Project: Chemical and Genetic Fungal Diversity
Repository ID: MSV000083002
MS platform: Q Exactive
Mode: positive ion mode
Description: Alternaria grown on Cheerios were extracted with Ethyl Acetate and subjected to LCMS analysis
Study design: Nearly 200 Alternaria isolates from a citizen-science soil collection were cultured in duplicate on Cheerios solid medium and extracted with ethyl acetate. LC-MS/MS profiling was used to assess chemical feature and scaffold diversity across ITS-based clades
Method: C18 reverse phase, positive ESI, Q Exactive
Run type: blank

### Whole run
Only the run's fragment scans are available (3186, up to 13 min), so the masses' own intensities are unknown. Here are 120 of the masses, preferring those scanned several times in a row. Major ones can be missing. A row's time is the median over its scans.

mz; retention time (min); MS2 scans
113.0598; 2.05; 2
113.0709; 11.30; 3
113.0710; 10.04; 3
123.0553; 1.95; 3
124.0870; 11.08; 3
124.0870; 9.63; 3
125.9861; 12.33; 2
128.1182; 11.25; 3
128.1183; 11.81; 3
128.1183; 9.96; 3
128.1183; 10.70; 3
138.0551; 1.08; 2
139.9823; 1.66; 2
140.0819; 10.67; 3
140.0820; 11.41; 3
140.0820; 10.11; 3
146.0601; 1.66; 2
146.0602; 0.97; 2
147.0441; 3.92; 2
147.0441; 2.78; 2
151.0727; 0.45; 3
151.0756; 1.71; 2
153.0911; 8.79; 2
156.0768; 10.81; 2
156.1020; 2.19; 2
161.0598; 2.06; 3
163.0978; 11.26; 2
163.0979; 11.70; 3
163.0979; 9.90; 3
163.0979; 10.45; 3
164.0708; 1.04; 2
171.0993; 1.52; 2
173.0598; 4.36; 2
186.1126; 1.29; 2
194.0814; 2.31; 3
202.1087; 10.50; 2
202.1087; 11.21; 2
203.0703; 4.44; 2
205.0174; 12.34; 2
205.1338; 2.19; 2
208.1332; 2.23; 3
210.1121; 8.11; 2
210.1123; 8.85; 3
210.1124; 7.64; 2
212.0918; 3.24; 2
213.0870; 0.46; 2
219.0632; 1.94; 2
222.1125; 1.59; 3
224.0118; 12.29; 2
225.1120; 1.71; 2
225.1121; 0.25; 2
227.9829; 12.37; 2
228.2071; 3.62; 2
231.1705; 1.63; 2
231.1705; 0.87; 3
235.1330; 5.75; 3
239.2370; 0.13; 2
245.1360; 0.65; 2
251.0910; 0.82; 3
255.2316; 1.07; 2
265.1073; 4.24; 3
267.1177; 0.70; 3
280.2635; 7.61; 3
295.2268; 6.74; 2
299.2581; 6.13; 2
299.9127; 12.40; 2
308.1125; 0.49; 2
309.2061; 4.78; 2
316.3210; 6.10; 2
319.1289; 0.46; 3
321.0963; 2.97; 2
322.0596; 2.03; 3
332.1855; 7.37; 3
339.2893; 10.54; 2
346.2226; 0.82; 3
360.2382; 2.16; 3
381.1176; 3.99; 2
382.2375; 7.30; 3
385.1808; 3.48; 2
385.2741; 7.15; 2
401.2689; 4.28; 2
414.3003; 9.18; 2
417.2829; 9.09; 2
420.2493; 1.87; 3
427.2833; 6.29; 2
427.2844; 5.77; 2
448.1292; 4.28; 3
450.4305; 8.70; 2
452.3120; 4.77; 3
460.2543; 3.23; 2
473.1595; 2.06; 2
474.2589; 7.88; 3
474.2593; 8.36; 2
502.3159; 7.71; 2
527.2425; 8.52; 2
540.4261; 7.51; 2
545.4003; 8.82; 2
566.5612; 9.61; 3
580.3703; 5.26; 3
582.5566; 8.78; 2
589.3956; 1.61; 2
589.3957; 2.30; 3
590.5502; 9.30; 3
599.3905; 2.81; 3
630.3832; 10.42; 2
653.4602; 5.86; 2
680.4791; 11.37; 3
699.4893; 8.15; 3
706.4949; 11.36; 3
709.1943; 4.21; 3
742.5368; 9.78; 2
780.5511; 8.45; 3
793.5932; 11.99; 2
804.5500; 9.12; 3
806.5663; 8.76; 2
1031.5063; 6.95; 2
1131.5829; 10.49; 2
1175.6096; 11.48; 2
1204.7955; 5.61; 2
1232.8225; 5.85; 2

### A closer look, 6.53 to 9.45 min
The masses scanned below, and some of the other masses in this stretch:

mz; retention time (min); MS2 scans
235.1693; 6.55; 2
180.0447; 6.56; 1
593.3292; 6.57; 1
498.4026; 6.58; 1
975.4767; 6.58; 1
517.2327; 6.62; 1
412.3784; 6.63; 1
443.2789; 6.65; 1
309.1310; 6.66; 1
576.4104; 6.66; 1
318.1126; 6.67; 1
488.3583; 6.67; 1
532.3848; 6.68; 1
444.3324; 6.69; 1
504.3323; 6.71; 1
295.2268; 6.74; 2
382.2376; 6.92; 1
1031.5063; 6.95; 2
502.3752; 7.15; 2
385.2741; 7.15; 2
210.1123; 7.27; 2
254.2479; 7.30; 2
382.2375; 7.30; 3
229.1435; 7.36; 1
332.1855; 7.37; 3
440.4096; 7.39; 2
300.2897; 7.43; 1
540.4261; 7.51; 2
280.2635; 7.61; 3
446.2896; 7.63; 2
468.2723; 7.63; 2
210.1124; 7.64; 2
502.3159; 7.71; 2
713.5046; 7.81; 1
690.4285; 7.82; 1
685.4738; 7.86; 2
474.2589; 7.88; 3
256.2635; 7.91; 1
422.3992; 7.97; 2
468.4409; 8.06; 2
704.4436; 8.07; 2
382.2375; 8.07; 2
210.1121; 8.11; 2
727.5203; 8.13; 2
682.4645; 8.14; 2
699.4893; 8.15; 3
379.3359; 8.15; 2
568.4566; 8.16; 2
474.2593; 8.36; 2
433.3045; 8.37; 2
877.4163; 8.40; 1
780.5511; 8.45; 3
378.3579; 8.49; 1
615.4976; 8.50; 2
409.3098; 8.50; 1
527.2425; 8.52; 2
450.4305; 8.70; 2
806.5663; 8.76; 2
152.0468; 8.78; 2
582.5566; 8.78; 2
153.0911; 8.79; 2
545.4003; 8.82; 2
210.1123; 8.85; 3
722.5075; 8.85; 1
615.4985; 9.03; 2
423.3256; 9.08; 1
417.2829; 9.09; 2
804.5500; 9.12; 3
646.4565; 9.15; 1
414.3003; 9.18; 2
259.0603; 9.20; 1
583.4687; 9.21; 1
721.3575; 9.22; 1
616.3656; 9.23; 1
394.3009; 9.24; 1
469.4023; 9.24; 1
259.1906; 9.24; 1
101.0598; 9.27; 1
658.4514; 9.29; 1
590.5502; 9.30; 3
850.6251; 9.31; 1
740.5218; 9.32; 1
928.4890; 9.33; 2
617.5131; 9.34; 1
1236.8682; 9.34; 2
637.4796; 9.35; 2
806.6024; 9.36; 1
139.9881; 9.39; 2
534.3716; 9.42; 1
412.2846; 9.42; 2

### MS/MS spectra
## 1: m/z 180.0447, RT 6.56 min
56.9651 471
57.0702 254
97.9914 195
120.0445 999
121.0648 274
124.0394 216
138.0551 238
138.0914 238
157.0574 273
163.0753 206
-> No annotation.

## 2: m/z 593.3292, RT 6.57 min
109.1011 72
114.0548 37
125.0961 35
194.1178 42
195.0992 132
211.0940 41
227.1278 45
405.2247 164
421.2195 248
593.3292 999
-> Ion formula probably C30H50NaO10+.
Assigned peaks: 109.1011: C8H13+; 125.0961: C8H13O+; 195.0992: C9H16NaO3+; 211.0940: C9H16NaO4+; 227.1278: C12H19O4+; 405.2247: C21H34NaO6+; 421.2195: C21H34NaO7+; 593.3292: precursor

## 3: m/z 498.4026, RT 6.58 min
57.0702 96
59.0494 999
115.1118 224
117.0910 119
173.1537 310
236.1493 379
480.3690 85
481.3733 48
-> Small ions: 173.1537 C10H21O2+, 117.0910 C6H13O2+, 115.1118 C7H15O+, 59.0494 C3H7O+, 57.0702 C4H9+.

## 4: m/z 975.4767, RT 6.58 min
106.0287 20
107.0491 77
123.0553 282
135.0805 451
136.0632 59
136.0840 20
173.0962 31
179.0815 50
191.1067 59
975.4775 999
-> Small ions: 135.0805 C9H11O+, 123.0553 C6H7N2O+, 107.0491 C7H7O+.

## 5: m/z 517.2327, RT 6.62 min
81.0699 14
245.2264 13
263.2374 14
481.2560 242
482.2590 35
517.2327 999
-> C27H39ClNaO6+; most likely C27H39ClO6 as [M+Na]+. No structure assigned.
Assigned peaks: 81.0699: C6H9+; 245.2264: C18H29+; 263.2374: C18H31O+; 481.2560: C27H38NaO6+; 517.2327: precursor

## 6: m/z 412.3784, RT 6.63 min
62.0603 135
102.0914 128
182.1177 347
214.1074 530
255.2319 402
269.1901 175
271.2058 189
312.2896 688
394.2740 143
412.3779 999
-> Ion formula probably C25H50NO3+.
Chance of each structure for C25H49NO3 [M+H]+: CCCCCCCCCCCCCC(=O)OCCN1C(C)(C)CC(O)CC1(C)C (in silico) 0.15; not listed 0.85
Assigned peaks: 62.0603: C2H8NO+; 102.0914: C5H12NO+; 182.1177: C10H16NO2+; 255.2319: C16H31O2+; 312.2896: C19H38NO2+; 412.3779: precursor

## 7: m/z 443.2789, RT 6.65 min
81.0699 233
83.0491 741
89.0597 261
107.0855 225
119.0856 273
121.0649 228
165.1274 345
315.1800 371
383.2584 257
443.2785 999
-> Ion formula probably C27H39O5+.
Assigned peaks: 81.0699: C6H9+; 83.0491: C5H7O+; 107.0855: C8H11+; 119.0856: C9H11+; 121.0649: C8H9O+; 165.1274: C11H17O+; 383.2584: C25H35O3+; 443.2785: precursor

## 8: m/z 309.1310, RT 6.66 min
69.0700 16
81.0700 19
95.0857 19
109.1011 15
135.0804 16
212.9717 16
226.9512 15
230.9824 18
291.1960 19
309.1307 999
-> Ion formula probably C14H22NaO6+. This scan alone may not settle the call.
Assigned peaks: 69.0700: C5H9+; 81.0700: C6H9+; 95.0857: C7H11+; 109.1011: C8H13+; 135.0804: C9H11O+; 309.1307: precursor

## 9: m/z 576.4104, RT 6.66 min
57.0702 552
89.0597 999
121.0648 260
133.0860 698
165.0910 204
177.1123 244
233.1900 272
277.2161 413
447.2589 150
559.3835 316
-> [M+NH4]+ of C30H54O9; best candidate, uncertain: Anapoe-X-114, CC(C)(C)CC(C)(C)c1ccc(OCCOCCOCCOCCOCCOCCOCCOCCO)cc1.
Chance of each structure for C30H54O9 [M+NH4]+: Anapoe-X-114, CC(C)(C)CC(C)(C)c1ccc(OCCOCCOCCOCCOCCOCCOCCOCCO)cc1 0.53; CCCCCCCCc1ccc(OCCOCCOCCOCCOCCOCCOCCOCCO)cc1 0.11; not listed 0.36
Assigned peaks: 57.0702: C4H9+; 89.0597: C4H9O2+; 121.0648: C8H9O+; 133.0860: C6H13O3+; 165.0910: C10H13O2+; 177.1123: C8H17O4+; 233.1900: C16H25O+; 277.2161: C18H29O2+; 447.2589: C22H39O9+; 559.3835: C30H55O9+

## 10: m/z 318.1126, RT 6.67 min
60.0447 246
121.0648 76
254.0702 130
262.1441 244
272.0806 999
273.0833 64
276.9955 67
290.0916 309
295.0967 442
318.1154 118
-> Small ions: 121.0648 C8H9O+, 60.0447 C2H6NO+.

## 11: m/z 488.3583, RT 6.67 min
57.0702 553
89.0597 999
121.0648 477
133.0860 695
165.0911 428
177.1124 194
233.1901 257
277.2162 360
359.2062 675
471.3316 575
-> Likely CC(C)(C)CC(C)(C)c1ccc(OCCOCCOCCOCCOCCOCCO)cc1 (C26H46O7, [M+NH4]+).
Chance of each structure for C26H46O7 [M+NH4]+: CC(C)(C)CC(C)(C)c1ccc(OCCOCCOCCOCCOCCOCCO)cc1 0.78; not listed 0.22
Assigned peaks: 57.0702: C4H9+ (*C(C)(C)C); 121.0648: C8H9O+; 165.0911: C10H13O2+; 233.1901: C16H25O+ (*CCOc1ccc(C(C)(C)CC(C)(C)C)cc1); 359.2062: C18H31O7+ (*c1ccc(OCCOCCOCCOCCOCCOCCO)cc1); 471.3316: C26H47O7+

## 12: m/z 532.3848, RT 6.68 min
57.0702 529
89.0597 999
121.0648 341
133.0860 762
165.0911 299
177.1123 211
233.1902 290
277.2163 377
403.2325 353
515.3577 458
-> Likely CC(C)(C)CC(C)(C)c1ccc(OCCOCCOCCOCCOCCOCCOCCO)cc1 (C28H50O8, [M+NH4]+).
Chance of each structure for C28H50O8 [M+NH4]+: CC(C)(C)CC(C)(C)c1ccc(OCCOCCOCCOCCOCCOCCOCCO)cc1 0.74; not listed 0.26
Assigned peaks: 57.0702: C4H9+ (*C(C)(C)C); 121.0648: C8H9O+; 165.0911: C10H13O2+; 233.1902: C16H25O+ (*CCOc1ccc(C(C)(C)CC(C)(C)C)cc1); 277.2163: C18H29O2+ (*CCOCCOc1ccc(C(C)(C)CC(C)(C)C)cc1); 403.2325: C20H35O8+ (*c1ccc(OCCOCCOCCOCCOCCOCCOCCO)cc1); 515.3577: C28H51O8+

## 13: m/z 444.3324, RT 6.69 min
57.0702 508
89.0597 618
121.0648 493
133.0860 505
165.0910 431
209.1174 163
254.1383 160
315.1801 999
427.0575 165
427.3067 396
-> Likely CC(C)(C)CC(C)(C)c1ccc(OCCOCCOCCOCCOCCO)cc1 (C24H42O6, [M+NH4]+). Class: Benzene and substituted derivatives.
Chance of each structure for C24H42O6 [M+NH4]+: CC(C)(C)CC(C)(C)c1ccc(OCCOCCOCCOCCOCCO)cc1 0.74; not listed 0.26
Assigned peaks: 57.0702: C4H9+ (*C(C)(C)C); 121.0648: C8H9O+; 165.0910: C10H13O2+; 209.1174: C12H17O3+; 315.1801: C16H27O6+ (*c1ccc(OCCOCCOCCOCCOCCO)cc1); 427.3067: C24H43O6+

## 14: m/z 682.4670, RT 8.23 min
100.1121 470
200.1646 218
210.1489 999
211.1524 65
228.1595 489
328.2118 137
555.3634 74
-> Composition C36H64N3O9+; not identified further.
Assigned peaks: 100.1121: C6H14N+; 200.1646: C11H22NO2+; 210.1489: C12H20NO2+; 228.1595: C12H22NO3+; 328.2118: C17H30NO5+; 555.3634: C29H51N2O8+

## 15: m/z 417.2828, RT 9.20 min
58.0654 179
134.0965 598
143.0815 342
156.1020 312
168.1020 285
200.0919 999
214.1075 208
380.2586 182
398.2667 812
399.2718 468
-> C25H38NO4+; most likely C25H37NO4 as [M+H]+. No structure assigned. The selected precursor is its M+1 isotope peak.

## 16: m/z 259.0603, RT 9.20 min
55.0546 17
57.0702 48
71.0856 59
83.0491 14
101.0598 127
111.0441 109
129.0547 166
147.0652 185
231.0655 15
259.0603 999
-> Ion formula probably C14H11O5+.

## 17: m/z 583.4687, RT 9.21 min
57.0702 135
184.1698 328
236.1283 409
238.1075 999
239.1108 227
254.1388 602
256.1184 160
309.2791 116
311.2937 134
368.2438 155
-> Small ions: 57.0702 C4H9+. Formula candidates: C33H63N2O6+, score 0.44.

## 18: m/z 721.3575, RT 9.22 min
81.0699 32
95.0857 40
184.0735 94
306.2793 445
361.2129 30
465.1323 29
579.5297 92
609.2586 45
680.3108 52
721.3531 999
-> Small ions: 95.0857 C7H11+, 81.0699 C6H9+.

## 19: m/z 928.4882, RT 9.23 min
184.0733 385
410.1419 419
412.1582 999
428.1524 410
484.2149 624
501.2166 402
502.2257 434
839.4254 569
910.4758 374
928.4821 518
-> Mass differences fit H2O to 910.4758.

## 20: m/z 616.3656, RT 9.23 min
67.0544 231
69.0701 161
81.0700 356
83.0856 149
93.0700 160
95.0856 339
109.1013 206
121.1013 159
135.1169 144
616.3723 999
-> Small ions: 135.1169 C10H15+, 121.1013 C9H13+, 109.1013 C8H13+, 95.0856 C7H11+, 93.0700 C7H9+, 83.0856 C6H11+, 81.0700 C6H9+, 69.0701 C5H9+, 67.0544 C5H7+.

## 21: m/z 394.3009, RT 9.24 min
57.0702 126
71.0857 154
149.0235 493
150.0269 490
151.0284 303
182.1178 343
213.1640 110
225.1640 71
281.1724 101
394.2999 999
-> Ion formula probably C22H42NaO4+. The selected precursor is its M+1 isotope peak.

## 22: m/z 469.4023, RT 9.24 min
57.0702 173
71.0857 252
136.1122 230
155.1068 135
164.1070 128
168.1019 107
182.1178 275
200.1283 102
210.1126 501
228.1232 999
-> Small ions: 164.1070 C10H14NO+, 155.1068 C9H15O2+, 136.1122 C9H14N+, 71.0857 C5H11+, 57.0702 C4H9+.

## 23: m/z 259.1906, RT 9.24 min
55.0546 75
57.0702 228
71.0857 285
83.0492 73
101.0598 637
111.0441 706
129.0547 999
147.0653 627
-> [M+H]+ of C14H26O4; probably Mono(2-ethylhexyl) adipate, CCCCC(CC)COC(=O)CCCCC(=O)O or a near isomer.
Chance of each structure for C14H26O4 [M+H]+: Mono(2-ethylhexyl) adipate, CCCCC(CC)COC(=O)CCCCC(=O)O 0.40; Diisobutyl adipate, CC(C)COC(=O)CCCCC(=O)OCC(C)C 0.04; not listed 0.56
Assigned peaks: 55.0546: C4H7+; 57.0702: C4H9+; 71.0857: C5H11+; 83.0492: C5H7O+; 101.0598: C5H9O2+; 111.0441: C6H7O2+; 129.0547: C6H9O3+; 147.0653: C6H11O4+

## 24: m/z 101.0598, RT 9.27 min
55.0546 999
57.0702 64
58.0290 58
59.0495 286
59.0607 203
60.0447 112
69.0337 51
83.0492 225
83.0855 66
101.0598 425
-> C5H8O2, seen as [M+H]+. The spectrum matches 5-valerolactone, O1CCCCC1=O (MSI level 2).
Assigned peaks: 55.0546: C4H7+; 59.0495: C3H7O+; 83.0492: C5H7O+; 101.0598: precursor

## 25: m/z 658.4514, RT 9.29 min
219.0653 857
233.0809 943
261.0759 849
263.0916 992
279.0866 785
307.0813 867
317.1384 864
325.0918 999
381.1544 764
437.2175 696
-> Ion formula probably C35H64NO10+.
Assigned peaks: 219.0653: C12H11O4+; 233.0809: C13H13O4+; 261.0759: C14H13O5+; 263.0916: C14H15O5+; 279.0866: C14H15O6+; 307.0813: C15H15O7+; 317.1384: C18H21O5+; 325.0918: C15H17O8+

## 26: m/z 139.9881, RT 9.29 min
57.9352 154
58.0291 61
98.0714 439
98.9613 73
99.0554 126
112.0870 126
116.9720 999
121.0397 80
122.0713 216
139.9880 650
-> Not annotated.

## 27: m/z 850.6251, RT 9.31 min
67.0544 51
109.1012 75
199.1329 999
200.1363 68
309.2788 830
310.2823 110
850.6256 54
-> Small ions: 109.1012 C8H13+, 67.0544 C5H7+.

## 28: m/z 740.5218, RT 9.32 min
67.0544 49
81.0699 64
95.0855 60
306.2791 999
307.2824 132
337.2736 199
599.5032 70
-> Tentatively LNAPE 18:2/N-18:2, CCCCCC=CCC=CCCCCCCCC(=O)NCCOP(=O)(O)OCC(O)COC(=O)CCCCCCCC=CCC=CCCCCC or a related isomer (C41H74NO8P, [M+H]+).
Assigned peaks: 67.0544: C5H7+; 81.0699: C6H9+; 95.0855: C7H11+; 306.2791: C20H36NO+; 337.2736: C21H37O3+; 599.5032: C39H67O4+

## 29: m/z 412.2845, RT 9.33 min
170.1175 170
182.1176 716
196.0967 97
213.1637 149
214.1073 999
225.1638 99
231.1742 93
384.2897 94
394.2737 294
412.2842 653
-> Composition C26H38NO3+; not identified further.
Assigned peaks: 170.1175: C9H16NO2+; 182.1176: C10H16NO2+; 196.0967: C10H14NO3+; 213.1637: C16H21+; 225.1638: C17H21+; 231.1742: C16H23O+; 384.2897: C25H38NO2+; 394.2737: C26H36NO2+; 412.2842: precursor

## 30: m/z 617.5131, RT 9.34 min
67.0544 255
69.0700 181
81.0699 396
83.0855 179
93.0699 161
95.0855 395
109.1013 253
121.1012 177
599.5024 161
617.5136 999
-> Ion formula probably C39H69O5+.
Assigned peaks: 67.0544: C5H7+; 69.0700: C5H9+; 81.0699: C6H9+; 83.0855: C6H11+; 93.0699: C7H9+; 95.0855: C7H11+; 109.1013: C8H13+; 121.1012: C9H13+; 599.5024: C39H67O4+; 617.5136: precursor

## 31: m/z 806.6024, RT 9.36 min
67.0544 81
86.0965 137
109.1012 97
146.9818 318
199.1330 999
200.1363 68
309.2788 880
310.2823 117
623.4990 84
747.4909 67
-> Small ions: 109.1012 C8H13+, 86.0965 C5H12N+, 67.0544 C5H7+.

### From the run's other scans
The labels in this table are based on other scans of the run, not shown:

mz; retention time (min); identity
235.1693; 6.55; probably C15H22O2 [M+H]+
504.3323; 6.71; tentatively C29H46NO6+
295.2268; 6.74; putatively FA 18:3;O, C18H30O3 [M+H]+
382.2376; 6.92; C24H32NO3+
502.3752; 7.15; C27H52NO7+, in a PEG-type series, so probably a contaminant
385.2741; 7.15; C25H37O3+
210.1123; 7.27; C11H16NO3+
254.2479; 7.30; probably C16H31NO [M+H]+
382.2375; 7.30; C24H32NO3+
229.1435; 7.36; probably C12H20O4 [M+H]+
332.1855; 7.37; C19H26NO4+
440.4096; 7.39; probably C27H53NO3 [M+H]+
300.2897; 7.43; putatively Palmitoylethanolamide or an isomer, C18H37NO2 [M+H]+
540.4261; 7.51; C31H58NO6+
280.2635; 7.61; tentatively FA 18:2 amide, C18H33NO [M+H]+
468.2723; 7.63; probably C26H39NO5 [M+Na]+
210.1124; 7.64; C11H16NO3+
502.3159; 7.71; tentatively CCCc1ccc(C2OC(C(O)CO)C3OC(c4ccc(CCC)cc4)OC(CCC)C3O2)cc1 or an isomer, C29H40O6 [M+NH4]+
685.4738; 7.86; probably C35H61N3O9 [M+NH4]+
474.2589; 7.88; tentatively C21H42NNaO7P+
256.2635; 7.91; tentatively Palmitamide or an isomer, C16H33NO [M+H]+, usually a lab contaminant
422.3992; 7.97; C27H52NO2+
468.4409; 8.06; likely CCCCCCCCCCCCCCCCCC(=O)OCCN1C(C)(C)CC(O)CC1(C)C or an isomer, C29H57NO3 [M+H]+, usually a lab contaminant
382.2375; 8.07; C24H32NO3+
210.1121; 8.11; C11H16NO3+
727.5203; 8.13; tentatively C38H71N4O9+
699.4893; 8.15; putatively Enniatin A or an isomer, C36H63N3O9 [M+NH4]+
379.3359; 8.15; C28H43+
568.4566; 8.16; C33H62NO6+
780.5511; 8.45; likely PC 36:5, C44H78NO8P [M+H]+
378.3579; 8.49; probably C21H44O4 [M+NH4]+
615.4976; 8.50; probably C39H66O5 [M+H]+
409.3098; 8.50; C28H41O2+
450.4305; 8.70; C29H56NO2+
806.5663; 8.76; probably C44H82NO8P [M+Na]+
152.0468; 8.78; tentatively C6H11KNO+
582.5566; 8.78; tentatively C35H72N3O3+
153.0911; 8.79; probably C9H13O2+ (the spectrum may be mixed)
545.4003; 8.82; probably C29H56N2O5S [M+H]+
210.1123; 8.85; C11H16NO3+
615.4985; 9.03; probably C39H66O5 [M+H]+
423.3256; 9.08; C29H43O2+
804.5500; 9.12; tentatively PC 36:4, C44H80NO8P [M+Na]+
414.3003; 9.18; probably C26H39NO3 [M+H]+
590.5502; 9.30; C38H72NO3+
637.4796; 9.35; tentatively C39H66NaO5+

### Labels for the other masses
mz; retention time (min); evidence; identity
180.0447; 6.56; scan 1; unknown
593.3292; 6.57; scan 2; tentatively C30H50NaO10+
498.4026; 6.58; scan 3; unknown
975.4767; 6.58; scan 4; unknown
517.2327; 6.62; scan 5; probably C27H39ClO6 [M+Na]+
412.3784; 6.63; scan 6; tentatively C25H50NO3+
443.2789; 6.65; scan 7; tentatively C27H39O5+
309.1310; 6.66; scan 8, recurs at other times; tentatively C14H22NaO6+ (perhaps background, or a peak's tail)
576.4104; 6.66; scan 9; tentatively Anapoe-X-114, C30H54O9 [M+NH4]+, usually a lab contaminant
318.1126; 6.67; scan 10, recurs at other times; unknown (perhaps background, or a peak's tail)
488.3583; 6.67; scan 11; likely CC(C)(C)CC(C)(C)c1ccc(OCCOCCOCCOCCOCCOCCO)cc1, C26H46O7 [M+NH4]+, usually a lab contaminant
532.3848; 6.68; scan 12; likely CC(C)(C)CC(C)(C)c1ccc(OCCOCCOCCOCCOCCOCCOCCO)cc1, C28H50O8 [M+NH4]+, usually a lab contaminant
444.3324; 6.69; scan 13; likely CC(C)(C)CC(C)(C)c1ccc(OCCOCCOCCOCCOCCO)cc1, C24H42O6 [M+NH4]+, usually a lab contaminant
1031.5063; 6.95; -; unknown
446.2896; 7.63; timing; probably [M+H]+ of the molecule that gives 468.2723 (C26H39NO5)
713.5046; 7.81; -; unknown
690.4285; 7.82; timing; probably [M+Na]+ of the molecule that gives 685.4738 (C35H61N3O9)
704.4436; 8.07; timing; probably [M+Na]+ of the molecule that gives 699.4893 (putatively Enniatin A or an isomer)
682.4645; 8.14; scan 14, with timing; probably [M+H]+ of the molecule that gives 699.4893 (putatively Enniatin A or an isomer)
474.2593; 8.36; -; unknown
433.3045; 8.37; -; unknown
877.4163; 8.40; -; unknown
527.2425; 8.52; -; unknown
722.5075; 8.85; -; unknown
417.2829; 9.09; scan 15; perhaps an isotope peak of C25H38NO4+
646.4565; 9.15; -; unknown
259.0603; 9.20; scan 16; tentatively C14H11O5+
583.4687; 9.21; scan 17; unknown
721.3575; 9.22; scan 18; unknown
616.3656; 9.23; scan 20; unknown
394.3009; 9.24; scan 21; perhaps an isotope peak of C22H42NaO4+
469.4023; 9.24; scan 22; unknown
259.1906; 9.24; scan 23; likely Mono(2-ethylhexyl) adipate or an isomer, C14H26O4 [M+H]+, usually a lab contaminant
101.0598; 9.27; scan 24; putatively 5-valerolactone, C5H8O2 [M+H]+
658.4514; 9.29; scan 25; tentatively C35H64NO10+
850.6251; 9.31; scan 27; unknown
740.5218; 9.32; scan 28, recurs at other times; tentatively LNAPE 18:2/N-18:2 or an isomer, C41H74NO8P [M+H]+ (perhaps background, or a peak's tail)
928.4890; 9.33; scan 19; unknown
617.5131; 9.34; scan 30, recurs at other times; tentatively C39H69O5+ (perhaps background, or a peak's tail)
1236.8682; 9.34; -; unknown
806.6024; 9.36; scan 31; unknown
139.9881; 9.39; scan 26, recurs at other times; unknown (perhaps background, or a peak's tail)
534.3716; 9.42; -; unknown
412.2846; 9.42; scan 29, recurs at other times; C26H38NO3+ (perhaps background, or a peak's tail)

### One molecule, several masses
- At 7.63 min, 2 masses probably come from one molecule, C26H39NO5: 468.2723 [M+Na]+ and 446.2896 [M+H]+.
- At 7.86 min, 2 masses probably come from one molecule, C35H61N3O9: 685.4738 [M+NH4]+ and 690.4285 [M+Na]+.
- At 8.15 min, 3 masses probably come from one molecule, putatively Enniatin A or an isomer (C36H63N3O9): 699.4893 [M+NH4]+, 682.4645 [M+H]+ and 704.4436 [M+Na]+.